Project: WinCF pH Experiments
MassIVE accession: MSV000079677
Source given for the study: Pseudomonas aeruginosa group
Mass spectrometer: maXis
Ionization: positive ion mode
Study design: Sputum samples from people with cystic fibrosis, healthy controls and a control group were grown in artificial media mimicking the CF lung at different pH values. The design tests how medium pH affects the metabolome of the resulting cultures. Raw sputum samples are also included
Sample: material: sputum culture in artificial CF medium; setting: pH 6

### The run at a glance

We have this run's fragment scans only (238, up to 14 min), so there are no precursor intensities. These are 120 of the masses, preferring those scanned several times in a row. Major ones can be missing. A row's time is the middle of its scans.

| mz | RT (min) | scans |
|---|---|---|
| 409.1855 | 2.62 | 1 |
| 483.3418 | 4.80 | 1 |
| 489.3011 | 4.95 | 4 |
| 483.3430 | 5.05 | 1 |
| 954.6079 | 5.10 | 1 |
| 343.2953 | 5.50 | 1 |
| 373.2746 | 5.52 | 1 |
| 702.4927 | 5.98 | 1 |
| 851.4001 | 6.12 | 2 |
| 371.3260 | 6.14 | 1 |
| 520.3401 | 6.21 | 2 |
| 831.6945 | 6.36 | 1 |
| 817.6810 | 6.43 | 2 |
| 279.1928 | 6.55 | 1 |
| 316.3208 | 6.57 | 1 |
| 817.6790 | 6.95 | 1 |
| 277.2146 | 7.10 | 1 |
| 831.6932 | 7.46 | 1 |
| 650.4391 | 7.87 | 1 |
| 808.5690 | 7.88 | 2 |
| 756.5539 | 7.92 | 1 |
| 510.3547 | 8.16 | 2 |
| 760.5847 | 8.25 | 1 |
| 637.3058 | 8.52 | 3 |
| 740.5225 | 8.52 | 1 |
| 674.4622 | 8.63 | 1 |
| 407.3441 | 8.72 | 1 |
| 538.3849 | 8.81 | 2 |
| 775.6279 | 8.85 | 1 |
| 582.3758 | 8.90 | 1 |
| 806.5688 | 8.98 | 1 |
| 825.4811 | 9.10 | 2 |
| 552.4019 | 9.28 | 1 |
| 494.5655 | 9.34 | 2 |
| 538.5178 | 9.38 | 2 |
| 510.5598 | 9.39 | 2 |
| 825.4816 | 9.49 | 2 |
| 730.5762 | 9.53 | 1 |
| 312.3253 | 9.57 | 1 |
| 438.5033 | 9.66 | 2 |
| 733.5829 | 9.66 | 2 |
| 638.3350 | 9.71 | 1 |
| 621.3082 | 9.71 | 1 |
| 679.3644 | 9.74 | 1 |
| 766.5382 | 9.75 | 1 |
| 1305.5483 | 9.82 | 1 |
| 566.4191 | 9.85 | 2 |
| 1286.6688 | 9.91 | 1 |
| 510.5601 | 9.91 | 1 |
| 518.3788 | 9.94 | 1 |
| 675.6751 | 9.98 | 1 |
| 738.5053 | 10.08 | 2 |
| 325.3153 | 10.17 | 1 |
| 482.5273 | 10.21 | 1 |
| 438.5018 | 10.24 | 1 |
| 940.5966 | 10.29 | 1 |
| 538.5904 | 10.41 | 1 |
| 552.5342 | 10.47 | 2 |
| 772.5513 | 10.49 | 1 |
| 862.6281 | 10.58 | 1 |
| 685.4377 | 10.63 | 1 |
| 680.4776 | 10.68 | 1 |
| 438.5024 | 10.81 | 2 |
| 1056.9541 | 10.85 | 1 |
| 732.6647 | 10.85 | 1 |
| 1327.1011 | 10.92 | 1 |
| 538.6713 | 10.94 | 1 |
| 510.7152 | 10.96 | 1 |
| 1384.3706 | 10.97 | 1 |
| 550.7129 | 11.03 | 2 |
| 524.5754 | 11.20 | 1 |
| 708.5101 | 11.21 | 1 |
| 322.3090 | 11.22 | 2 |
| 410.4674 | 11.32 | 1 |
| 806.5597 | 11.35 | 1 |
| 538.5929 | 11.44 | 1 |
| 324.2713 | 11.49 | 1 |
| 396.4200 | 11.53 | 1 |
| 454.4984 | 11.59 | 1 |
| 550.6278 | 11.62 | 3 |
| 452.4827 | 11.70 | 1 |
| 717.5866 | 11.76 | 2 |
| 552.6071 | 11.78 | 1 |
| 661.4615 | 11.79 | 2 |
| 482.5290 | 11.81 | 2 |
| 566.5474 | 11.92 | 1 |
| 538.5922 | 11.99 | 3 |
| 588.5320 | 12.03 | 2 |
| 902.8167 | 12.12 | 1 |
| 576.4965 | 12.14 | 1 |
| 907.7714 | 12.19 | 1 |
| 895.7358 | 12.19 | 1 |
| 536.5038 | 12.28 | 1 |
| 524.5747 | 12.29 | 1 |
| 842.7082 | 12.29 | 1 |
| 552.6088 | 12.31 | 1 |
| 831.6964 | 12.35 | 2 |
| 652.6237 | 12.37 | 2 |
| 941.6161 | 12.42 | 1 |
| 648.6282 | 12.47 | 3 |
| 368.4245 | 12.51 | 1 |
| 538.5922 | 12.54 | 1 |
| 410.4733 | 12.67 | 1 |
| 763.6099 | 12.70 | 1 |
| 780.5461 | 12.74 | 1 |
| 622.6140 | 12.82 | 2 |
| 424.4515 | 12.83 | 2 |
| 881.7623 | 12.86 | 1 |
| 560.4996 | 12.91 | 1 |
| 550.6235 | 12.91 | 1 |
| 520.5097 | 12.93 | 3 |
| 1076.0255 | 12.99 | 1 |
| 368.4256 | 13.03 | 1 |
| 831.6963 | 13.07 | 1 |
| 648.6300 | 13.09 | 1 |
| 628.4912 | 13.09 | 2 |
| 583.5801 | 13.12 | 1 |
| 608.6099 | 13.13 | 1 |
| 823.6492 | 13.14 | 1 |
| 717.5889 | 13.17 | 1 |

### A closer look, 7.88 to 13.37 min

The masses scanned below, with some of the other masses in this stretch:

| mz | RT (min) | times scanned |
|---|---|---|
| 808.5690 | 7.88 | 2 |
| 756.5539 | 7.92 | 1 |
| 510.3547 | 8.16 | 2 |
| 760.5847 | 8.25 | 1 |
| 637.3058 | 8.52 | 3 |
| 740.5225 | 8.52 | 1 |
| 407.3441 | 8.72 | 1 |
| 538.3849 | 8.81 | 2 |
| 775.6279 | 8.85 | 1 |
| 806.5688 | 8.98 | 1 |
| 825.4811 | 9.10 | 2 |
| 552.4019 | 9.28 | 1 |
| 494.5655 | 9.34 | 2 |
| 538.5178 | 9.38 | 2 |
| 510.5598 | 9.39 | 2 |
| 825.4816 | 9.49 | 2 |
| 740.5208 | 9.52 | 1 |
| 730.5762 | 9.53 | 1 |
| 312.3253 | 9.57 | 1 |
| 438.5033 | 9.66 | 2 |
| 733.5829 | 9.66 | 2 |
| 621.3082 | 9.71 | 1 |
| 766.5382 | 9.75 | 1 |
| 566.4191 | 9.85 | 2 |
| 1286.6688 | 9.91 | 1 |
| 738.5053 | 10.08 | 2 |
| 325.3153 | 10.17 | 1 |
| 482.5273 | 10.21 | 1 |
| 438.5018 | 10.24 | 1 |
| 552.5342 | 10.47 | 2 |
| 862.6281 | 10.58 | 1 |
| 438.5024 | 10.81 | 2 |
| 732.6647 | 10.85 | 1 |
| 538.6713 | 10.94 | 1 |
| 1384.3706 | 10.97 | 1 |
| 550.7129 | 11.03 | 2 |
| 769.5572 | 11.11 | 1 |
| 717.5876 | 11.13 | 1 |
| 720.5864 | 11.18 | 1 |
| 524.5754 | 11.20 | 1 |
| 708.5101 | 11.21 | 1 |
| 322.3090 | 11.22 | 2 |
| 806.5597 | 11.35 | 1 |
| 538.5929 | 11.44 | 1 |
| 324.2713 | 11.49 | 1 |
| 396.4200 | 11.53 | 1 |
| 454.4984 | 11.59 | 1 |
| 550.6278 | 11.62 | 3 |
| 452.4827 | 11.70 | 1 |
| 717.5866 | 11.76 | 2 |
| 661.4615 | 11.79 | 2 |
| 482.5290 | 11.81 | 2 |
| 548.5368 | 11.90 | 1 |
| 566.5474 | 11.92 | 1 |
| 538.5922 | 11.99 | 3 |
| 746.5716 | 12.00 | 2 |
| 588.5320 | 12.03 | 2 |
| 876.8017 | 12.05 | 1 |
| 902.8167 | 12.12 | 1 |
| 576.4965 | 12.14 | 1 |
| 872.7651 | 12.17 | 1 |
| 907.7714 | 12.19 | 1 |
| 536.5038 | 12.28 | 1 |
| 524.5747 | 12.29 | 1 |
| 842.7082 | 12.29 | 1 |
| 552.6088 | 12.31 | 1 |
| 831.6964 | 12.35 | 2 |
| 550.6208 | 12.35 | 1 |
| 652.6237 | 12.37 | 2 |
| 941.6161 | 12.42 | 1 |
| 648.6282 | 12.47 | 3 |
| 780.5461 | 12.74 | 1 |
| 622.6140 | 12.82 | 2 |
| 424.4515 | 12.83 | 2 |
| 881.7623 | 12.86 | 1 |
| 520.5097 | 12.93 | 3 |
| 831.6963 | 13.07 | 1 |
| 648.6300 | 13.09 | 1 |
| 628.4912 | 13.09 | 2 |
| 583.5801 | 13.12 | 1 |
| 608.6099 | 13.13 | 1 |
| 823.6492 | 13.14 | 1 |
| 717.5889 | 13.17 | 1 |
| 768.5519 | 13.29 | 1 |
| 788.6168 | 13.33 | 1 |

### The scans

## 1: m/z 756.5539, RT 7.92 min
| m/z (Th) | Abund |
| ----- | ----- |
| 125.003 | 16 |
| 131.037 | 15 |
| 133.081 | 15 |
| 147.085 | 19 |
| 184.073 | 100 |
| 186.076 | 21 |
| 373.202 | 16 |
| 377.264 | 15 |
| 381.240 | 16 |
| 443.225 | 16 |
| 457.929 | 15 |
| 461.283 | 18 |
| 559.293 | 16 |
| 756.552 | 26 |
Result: Lipid: PC 34:3 (C42H78NO8P, [M+H]+). Sum composition; the individual chains are not resolved.
Fragment ions:
131.037 C8H5NO+•
373.202 C22H29O5+
756.552 precursor

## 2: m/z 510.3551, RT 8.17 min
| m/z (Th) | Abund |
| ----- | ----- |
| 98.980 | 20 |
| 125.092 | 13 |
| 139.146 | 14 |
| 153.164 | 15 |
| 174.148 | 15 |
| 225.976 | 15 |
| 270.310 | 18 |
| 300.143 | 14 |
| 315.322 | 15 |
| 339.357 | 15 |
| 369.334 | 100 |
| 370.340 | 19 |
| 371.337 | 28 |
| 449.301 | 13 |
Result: lysophosphatidylethanolamine; LPE 20:0; C25H52NO7P; [M+H]+.
Fragment ions:
153.164 C11H21+
174.148 C9H20NO2+
369.334 C23H45O3+
449.301 C23H46O6P+ loss of C2H7NO

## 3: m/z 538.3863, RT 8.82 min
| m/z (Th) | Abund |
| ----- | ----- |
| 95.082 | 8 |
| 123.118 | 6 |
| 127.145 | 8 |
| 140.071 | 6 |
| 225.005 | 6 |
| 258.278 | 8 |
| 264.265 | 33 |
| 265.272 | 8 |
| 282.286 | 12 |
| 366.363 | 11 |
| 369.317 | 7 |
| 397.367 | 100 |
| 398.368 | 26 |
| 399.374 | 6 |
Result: [M+H]+ of LPE 22:0, C27H56NO7P (rule-based lipid annotation).
Fragment ions:
140.071 C7H10NO2+
258.278 C16H36NO+
397.367 C25H49O3+

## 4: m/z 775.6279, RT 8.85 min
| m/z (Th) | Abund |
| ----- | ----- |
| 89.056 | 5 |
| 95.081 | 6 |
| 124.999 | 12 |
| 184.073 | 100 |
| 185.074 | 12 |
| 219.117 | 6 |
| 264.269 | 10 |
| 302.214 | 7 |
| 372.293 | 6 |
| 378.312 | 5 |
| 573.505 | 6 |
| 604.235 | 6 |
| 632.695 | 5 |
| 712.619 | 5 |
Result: Tentative composition C43H88N2O7P+.
Fragment ions:
124.999 C4HN2O3+
219.117 C17H15+
264.269 C18H34N+
378.312 C20H45NO3P+

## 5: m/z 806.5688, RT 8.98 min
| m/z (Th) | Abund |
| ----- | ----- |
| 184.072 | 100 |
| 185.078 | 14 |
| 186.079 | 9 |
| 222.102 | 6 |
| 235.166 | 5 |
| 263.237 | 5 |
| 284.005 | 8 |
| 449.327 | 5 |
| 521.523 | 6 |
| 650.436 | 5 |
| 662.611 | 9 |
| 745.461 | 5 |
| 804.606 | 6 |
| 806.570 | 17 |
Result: phosphatidylcholine; PC 38:6; C46H80NO8P; [M+H]+.
Fragment ions:
263.237 C18H31O+
449.327 C27H45O5+
806.570 precursor

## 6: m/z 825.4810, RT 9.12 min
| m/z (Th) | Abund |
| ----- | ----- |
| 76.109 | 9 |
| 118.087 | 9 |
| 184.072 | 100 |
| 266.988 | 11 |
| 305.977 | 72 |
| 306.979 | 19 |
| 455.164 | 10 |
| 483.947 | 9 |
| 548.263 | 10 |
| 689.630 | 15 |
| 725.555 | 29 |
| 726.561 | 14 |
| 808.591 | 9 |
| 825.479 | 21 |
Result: Low-mass fragments fit 118.087 C5H12NO2+.

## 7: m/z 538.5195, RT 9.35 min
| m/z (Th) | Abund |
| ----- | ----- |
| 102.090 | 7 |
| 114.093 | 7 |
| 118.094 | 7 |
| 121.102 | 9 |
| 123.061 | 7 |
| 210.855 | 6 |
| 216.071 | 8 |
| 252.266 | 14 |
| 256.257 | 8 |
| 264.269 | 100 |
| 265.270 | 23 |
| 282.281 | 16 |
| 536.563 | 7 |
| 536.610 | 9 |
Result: [M+H]+ of Cer 18:1;O2/16:0, C34H67NO3 (rule-based lipid annotation).
Fragment ions:
264.269 C18H34N+
282.281 C18H36NO+

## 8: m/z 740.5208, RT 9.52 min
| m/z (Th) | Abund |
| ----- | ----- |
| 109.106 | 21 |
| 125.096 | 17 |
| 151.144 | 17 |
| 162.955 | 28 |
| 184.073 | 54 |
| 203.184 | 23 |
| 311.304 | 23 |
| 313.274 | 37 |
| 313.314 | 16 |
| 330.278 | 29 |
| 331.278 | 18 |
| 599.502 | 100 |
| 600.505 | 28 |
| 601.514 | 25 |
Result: Ion formula C41H75NO8P+; adduct and structure open. Confidence 0.95.
Fragment ions:
125.096 C8H13O+
313.274 C19H37O3+
330.278 C22H36NO+
599.502 C39H67O4+

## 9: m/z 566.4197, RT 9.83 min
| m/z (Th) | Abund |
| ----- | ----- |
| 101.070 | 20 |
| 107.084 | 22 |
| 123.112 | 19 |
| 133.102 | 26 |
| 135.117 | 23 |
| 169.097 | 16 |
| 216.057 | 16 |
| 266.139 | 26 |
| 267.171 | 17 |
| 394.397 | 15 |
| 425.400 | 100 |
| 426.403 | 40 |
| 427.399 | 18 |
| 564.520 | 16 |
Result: [M+H]+ of LPE 24:0, C29H60NO7P (rule-based lipid annotation).
Fragment ions:
133.102 C10H13+
135.117 C10H15+
266.139 C14H20NO4+
267.171 C12H28O4P+
425.400 C27H53O3+

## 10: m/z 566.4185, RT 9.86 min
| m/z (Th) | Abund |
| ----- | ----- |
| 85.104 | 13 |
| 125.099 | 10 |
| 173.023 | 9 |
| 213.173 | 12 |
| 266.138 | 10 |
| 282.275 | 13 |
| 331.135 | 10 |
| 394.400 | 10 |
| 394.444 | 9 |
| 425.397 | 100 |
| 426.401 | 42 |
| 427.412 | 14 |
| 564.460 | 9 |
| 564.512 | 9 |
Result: Level 3: LPE 24:0 | C29H60NO7P | [M+H]+.
Fragment ions:
266.138 C14H20NO4+
425.397 C27H53O3+
427.412 C27H55O3+

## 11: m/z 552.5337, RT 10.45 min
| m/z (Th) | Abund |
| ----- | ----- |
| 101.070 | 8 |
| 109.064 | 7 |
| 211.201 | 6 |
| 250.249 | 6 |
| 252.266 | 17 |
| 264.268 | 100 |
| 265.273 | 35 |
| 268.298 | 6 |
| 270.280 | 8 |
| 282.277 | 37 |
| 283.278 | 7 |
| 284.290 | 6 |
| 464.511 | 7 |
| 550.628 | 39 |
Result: Cer 18:1;O2/17:0, C35H69NO3, [M+H]+; ceramide by its class-specific fragments.
Fragment ions:
109.064 C7H9O+
264.268 C18H34N+
268.298 C18H38N+
270.280 C17H36NO+

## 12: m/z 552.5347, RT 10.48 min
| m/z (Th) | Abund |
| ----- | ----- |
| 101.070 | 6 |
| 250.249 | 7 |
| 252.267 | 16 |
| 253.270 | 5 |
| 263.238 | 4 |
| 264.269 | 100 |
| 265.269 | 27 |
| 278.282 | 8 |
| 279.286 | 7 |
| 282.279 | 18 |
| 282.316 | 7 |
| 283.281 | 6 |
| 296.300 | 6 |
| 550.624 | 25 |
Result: Cer 18:1;O2/17:0, C35H69NO3, [M+H]+; ceramide by its class-specific fragments.
Fragment ions:
252.267 C17H34N+
263.238 C18H31O+
264.269 C18H34N+
278.282 C19H36N+
282.279 C18H36NO+
282.316 C19H40N+

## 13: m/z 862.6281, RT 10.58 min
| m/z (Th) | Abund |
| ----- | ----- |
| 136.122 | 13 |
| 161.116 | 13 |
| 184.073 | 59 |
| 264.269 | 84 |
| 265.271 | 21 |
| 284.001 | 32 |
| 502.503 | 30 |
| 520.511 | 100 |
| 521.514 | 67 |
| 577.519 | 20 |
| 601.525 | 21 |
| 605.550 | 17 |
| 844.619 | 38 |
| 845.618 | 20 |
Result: PC 42:6, C50H88NO8P, [M+H]+; phosphatidylcholine by its class-specific fragments.
Fragment ions:
161.116 C8H17O3+
264.269 C18H34N+
520.511 C34H66NO2+
577.519 C37H69O4+
605.550 C39H73O4+
844.619 C50H87NO7P+ loss of H2O

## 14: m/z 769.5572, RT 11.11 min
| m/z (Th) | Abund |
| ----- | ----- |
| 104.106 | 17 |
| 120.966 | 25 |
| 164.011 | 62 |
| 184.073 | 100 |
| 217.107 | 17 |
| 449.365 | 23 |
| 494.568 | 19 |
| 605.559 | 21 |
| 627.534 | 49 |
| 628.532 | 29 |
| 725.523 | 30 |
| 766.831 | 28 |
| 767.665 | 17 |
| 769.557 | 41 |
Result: Low-mass fragments fit 104.106 C5H14NO+. Possible markers: 104.106 (choline).

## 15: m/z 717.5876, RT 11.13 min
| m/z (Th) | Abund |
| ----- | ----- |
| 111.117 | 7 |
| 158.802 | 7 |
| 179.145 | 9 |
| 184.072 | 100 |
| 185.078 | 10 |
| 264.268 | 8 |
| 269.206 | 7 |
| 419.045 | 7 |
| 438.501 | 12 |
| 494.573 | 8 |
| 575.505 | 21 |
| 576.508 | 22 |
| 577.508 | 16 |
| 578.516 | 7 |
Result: Lipid: SM 35:1;O2 (C40H81N2O6P, [M+H]+).
Fragment ions:
111.117 C8H15+
264.268 C18H34N+
438.501 C30H64N+
576.508 C33H71NO4P+

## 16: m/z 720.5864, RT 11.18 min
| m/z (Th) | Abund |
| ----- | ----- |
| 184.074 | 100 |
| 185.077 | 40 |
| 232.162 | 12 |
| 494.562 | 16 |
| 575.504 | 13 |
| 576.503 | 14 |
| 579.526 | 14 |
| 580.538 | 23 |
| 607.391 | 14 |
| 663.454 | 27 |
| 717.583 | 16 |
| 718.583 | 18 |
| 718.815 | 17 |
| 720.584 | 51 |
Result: Lipid: PC O-32:0 (C40H82NO7P, [M+H]+).
Fragment ions:
575.504 C37H67O4+
720.584 precursor

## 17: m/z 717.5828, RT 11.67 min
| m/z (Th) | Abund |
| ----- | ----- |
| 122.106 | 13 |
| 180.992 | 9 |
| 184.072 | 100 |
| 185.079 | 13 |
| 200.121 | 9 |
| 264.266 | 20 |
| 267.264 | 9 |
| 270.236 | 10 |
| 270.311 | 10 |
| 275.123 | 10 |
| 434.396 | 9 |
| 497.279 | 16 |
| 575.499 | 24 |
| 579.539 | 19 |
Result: Unknown.

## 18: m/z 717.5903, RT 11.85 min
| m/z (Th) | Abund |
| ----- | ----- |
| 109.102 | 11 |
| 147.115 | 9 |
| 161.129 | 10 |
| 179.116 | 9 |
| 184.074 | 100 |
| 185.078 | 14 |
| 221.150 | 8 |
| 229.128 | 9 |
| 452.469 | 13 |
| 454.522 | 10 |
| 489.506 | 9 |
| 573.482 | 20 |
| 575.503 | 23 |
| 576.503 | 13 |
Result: Fragments are those of a sphingomyelin. Mass fits SM 35:1;O2, C40H81N2O6P, as [M+H]+.
Fragment ions:
109.102 C8H13+
161.129 C7H17N2O2+

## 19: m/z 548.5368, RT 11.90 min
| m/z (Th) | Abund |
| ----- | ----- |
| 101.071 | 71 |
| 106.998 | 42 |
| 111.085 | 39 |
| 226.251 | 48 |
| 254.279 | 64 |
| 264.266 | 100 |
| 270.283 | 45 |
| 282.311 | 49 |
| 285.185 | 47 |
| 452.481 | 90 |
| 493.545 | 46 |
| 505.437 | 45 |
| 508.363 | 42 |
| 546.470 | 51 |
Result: Lipid: Cer 18:1;O2/18:0 (C36H71NO3, [M+H-H2O]+).
Fragment ions:
452.481 C30H62NO+ loss of C6H8O

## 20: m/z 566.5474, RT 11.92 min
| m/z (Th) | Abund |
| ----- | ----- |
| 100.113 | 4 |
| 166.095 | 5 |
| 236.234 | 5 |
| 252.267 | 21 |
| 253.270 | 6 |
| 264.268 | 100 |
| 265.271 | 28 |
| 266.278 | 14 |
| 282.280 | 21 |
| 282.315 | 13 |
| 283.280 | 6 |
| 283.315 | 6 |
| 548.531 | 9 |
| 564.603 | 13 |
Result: The fragments point to ceramide: Cer 18:1;O2/18:0, C36H71NO3, [M+H]+.
Fragment ions:
100.113 C6H14N+
264.268 C18H34N+
282.280 C18H36NO+
282.315 C19H40N+

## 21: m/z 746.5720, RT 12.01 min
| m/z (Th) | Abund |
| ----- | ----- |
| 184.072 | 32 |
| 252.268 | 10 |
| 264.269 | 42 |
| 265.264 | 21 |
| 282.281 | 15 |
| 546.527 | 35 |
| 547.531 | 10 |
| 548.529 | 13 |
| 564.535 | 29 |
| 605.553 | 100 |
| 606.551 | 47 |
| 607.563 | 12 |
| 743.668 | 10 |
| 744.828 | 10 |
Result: Ion formula C41H81NO8P+; adduct and structure open. Confidence 0.94.
Fragment ions:
252.268 C17H34N+
264.269 C18H34N+
546.527 C36H68NO2+
564.535 C36H70NO3+
605.553 C39H73O4+
607.563 C39H75O4+

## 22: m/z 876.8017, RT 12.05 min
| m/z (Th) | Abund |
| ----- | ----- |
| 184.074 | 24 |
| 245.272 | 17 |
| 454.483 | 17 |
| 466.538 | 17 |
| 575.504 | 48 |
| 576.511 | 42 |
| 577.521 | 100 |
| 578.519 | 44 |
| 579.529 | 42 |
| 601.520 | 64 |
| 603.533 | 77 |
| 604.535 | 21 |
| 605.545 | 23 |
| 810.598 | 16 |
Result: [M+NH4]+ of TG 52:2, C55H102O6 (rule-based lipid annotation).
Fragment ions:
575.504 C37H67O4+
576.511 C37H68O4+•
577.521 C37H69O4+
603.533 C39H71O4+

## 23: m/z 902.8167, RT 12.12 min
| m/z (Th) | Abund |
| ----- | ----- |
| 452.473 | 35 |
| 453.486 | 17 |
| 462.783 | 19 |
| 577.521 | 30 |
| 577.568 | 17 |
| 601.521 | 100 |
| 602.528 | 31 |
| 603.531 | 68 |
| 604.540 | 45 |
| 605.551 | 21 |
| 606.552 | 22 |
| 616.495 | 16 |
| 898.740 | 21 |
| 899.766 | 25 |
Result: Ion formula C57H108NO6+; adduct and structure open.

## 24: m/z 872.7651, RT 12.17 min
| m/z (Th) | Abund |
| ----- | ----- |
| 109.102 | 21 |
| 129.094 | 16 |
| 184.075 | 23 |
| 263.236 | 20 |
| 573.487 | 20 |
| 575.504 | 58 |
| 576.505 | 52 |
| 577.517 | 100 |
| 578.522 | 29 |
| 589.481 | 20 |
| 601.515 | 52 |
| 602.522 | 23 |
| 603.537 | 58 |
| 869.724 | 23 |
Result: triacylglycerol; TG 52:4; C55H98O6; [M+NH4]+.
Fragment ions:
109.102 C8H13+
263.236 C18H31O+
573.487 C37H65O4+
575.504 C37H67O4+
577.517 C37H69O4+
589.481 C37H65O5+
601.515 C39H69O4+
602.522 C39H70O4+•
603.537 C39H71O4+

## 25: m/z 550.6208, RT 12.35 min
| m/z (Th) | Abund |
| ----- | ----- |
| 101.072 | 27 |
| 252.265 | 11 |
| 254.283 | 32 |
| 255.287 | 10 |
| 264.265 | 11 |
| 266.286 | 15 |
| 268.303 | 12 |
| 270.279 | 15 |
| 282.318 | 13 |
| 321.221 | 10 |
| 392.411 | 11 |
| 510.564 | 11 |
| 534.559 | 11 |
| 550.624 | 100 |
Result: Low-mass fragments fit 101.072 C4H9N2O+.

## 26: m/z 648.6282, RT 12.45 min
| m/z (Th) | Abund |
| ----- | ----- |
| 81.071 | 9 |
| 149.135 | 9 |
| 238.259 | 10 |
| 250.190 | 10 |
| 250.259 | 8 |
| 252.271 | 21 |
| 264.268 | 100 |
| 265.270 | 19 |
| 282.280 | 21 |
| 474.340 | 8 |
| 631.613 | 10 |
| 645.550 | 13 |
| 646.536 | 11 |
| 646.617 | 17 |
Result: Level 3: Cer 18:1;O2/24:1 | C42H81NO3 | [M+H]+.
Fragment ions:
264.268 C18H34N+
282.280 C18H36NO+

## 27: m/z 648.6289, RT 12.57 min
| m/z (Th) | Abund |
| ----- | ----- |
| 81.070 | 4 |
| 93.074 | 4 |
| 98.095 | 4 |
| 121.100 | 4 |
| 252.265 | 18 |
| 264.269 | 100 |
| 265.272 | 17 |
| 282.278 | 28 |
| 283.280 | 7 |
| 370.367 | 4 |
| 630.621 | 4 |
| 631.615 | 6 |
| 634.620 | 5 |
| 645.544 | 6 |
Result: Lipid: Cer 18:1;O2/24:1 (C42H81NO3, [M+H]+).
Fragment ions:
81.070 C6H9+
121.100 C9H13+
264.269 C18H34N+
282.278 C18H36NO+
370.367 C23H48NO2+
630.621 C42H80NO2+ loss of H2O

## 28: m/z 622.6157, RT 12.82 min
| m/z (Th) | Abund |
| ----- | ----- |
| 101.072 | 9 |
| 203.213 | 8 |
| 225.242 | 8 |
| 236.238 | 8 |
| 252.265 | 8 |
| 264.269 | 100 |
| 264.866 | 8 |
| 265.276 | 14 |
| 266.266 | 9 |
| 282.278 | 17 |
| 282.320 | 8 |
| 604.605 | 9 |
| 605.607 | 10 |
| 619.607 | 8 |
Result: The fragments point to ceramide: Cer 18:1;O2/22:0, C40H79NO3, [M+H]+.
Fragment ions:
236.238 C16H30N+
264.269 C18H34N+
282.278 C18H36NO+
604.605 C40H78NO2+ loss of H2O

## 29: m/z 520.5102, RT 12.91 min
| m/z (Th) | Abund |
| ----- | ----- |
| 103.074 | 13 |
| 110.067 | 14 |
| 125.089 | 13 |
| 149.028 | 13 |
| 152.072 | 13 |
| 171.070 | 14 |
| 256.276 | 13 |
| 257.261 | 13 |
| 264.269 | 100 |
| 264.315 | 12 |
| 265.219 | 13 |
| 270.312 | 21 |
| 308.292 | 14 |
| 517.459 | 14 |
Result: Level 3: Cer 18:1;O2/16:0 | C34H67NO3 | [M+H-H2O]+.
Fragment ions:
103.074 C5H11O2+
264.269 C18H34N+

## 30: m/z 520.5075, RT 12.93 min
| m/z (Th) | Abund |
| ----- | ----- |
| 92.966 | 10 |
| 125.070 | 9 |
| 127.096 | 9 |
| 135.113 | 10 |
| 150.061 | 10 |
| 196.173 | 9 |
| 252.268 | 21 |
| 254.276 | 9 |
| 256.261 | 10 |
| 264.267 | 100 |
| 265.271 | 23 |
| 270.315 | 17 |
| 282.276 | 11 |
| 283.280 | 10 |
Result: Ion formula C34H66NO2+; adduct and structure open. Confidence 0.98.
Fragment ions:
252.268 C17H34N+
264.267 C18H34N+
270.315 C18H40N+

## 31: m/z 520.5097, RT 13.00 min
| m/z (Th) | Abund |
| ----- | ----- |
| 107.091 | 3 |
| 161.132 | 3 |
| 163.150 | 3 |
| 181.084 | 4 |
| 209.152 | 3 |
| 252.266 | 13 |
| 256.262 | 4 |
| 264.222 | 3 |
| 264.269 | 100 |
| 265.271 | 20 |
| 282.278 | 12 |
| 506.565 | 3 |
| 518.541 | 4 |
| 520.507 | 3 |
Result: Ion formula C34H66NO2+; adduct and structure open. Confidence 1.00.
Fragment ions:
256.262 C16H34NO+
264.269 C18H34N+
282.278 C18H36NO+
520.507 precursor

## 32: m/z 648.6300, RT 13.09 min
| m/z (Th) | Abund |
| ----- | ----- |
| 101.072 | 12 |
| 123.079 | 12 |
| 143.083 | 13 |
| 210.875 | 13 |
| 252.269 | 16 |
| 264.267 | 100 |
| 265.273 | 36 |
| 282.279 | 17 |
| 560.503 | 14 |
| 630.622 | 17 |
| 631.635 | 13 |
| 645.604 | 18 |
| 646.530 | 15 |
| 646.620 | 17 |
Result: Lipid: Cer 18:1;O2/24:1 (C42H81NO3, [M+H]+).
Fragment ions:
123.079 C8H11O+
252.269 C17H34N+
264.267 C18H34N+
282.279 C18H36NO+
630.622 C42H80NO2+ loss of H2O

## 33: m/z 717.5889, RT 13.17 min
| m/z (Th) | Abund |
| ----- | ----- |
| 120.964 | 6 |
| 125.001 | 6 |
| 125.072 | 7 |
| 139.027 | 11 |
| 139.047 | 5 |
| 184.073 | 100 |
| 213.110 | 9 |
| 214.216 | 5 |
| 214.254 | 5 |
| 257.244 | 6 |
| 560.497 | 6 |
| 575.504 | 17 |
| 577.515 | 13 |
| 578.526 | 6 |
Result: [M+H]+ of SM 35:1;O2, C40H81N2O6P (rule-based lipid annotation).
Fragment ions:
125.001 C2H6O4P+
139.027 C2H8N2O3P+
214.216 C13H28NO+
214.254 C14H32N+
578.526 C33H73NO4P+

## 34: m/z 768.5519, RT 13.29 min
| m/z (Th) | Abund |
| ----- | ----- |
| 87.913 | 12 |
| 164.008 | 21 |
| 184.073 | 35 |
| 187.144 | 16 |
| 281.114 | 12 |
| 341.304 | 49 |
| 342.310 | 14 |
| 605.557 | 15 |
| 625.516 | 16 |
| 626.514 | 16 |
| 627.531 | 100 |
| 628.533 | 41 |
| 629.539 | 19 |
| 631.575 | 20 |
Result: Ion formula C43H79NO8P+; adduct and structure open. Confidence 0.95.
Fragment ions:
281.114 C11H22O6P+
341.304 C21H41O3+
627.531 C41H71O4+

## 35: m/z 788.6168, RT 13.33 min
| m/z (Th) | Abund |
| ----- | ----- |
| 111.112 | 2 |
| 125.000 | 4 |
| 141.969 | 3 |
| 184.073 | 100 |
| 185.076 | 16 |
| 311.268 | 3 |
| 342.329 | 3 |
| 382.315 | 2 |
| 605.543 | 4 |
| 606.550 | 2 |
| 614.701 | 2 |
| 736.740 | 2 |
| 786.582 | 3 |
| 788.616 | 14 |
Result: Lipid: PC 36:1 (C44H86NO8P, [M+H]+). Sum composition; the individual chains are not resolved.

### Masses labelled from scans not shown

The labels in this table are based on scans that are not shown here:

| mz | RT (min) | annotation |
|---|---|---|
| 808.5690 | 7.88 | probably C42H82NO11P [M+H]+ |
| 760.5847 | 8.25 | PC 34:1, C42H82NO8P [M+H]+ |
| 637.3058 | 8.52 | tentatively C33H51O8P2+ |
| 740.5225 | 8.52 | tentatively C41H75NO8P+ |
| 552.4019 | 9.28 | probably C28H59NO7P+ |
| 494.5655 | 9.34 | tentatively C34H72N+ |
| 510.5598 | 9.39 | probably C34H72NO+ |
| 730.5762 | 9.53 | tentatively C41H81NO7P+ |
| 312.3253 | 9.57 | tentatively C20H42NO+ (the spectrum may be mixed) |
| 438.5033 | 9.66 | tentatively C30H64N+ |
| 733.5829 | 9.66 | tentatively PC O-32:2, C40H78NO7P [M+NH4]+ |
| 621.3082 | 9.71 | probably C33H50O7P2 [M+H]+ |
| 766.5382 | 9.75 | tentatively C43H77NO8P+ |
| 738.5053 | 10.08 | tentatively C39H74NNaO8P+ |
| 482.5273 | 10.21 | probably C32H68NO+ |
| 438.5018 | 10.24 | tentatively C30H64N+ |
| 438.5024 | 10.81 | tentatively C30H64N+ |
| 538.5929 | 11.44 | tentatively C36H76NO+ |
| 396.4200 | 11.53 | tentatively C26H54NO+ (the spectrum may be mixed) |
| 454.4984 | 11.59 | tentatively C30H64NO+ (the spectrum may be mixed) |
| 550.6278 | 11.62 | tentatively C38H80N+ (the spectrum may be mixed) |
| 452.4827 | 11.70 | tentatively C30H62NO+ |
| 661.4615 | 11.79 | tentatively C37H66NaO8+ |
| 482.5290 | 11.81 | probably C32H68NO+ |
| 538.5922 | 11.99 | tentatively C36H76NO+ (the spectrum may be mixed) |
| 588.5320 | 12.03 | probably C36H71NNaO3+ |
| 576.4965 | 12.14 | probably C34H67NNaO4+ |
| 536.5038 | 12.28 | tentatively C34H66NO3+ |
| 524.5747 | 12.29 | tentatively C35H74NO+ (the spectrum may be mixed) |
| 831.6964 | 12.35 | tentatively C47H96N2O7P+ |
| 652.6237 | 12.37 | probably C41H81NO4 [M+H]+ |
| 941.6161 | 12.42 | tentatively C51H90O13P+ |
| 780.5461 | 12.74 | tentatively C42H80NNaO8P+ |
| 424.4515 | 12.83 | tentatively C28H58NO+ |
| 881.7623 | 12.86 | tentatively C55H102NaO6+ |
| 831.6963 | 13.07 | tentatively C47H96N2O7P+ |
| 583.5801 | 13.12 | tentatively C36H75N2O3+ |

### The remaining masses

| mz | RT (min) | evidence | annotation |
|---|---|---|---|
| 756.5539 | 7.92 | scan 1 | PC 34:3, C42H78NO8P [M+H]+ |
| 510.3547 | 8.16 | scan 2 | LPE 20:0, C25H52NO7P [M+H]+ |
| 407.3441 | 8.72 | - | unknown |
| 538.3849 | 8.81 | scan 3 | LPE 22:0, C27H56NO7P [M+H]+ |
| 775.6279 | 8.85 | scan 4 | tentatively C43H88N2O7P+ |
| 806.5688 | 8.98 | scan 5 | PC 38:6, C46H80NO8P [M+H]+ |
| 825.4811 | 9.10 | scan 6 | unknown |
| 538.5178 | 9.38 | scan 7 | Cer 18:1;O2/16:0, C34H67NO3 [M+H]+ |
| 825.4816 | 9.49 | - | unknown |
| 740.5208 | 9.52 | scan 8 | C41H75NO8P+ |
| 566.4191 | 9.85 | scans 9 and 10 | LPE 24:0, C29H60NO7P [M+H]+ |
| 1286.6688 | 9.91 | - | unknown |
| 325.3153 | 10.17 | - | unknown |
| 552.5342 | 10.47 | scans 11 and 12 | Cer 18:1;O2/17:0, C35H69NO3 [M+H]+ |
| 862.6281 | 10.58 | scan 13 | PC 42:6, C50H88NO8P [M+H]+ |
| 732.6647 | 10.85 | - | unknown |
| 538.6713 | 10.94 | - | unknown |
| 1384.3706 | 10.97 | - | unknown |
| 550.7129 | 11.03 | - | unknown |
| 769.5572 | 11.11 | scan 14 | unknown |
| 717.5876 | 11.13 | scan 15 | SM 35:1;O2, C40H81N2O6P [M+H]+ |
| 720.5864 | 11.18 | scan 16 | PC O-32:0, C40H82NO7P [M+H]+ |
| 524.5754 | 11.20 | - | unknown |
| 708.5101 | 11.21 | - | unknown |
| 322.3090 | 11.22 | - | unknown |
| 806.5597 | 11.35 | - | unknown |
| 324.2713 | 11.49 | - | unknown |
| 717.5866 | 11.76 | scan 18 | SM 35:1;O2, C40H81N2O6P [M+H]+ |
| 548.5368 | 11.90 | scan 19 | Cer 18:1;O2/18:0, C36H71NO3 [M+H-H2O]+ |
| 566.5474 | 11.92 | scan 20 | Cer 18:1;O2/18:0, C36H71NO3 [M+H]+ |
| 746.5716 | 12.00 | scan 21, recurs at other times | C41H81NO8P+ (perhaps background, or a peak's tail) |
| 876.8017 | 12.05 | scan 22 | TG 52:2, C55H102O6 [M+NH4]+ |
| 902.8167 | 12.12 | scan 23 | probably C57H108NO6+ |
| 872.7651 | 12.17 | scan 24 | TG 52:4, C55H98O6 [M+NH4]+ |
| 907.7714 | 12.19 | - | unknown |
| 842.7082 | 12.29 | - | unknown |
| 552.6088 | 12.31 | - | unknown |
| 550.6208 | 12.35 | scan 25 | unknown |
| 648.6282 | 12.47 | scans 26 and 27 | Cer 18:1;O2/24:1, C42H81NO3 [M+H]+ |
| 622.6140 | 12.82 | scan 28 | Cer 18:1;O2/22:0, C40H79NO3 [M+H]+ |
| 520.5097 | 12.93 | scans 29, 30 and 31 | Cer 18:1;O2/16:0, C34H67NO3 [M+H-H2O]+ |
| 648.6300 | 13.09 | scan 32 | Cer 18:1;O2/24:1, C42H81NO3 [M+H]+ |
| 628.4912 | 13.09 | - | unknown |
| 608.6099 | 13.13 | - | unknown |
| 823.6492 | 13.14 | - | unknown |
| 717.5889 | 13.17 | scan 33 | SM 35:1;O2, C40H81N2O6P [M+H]+ |
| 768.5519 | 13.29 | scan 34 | C43H79NO8P+ |
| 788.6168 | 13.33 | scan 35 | PC 36:1, C44H86NO8P [M+H]+ |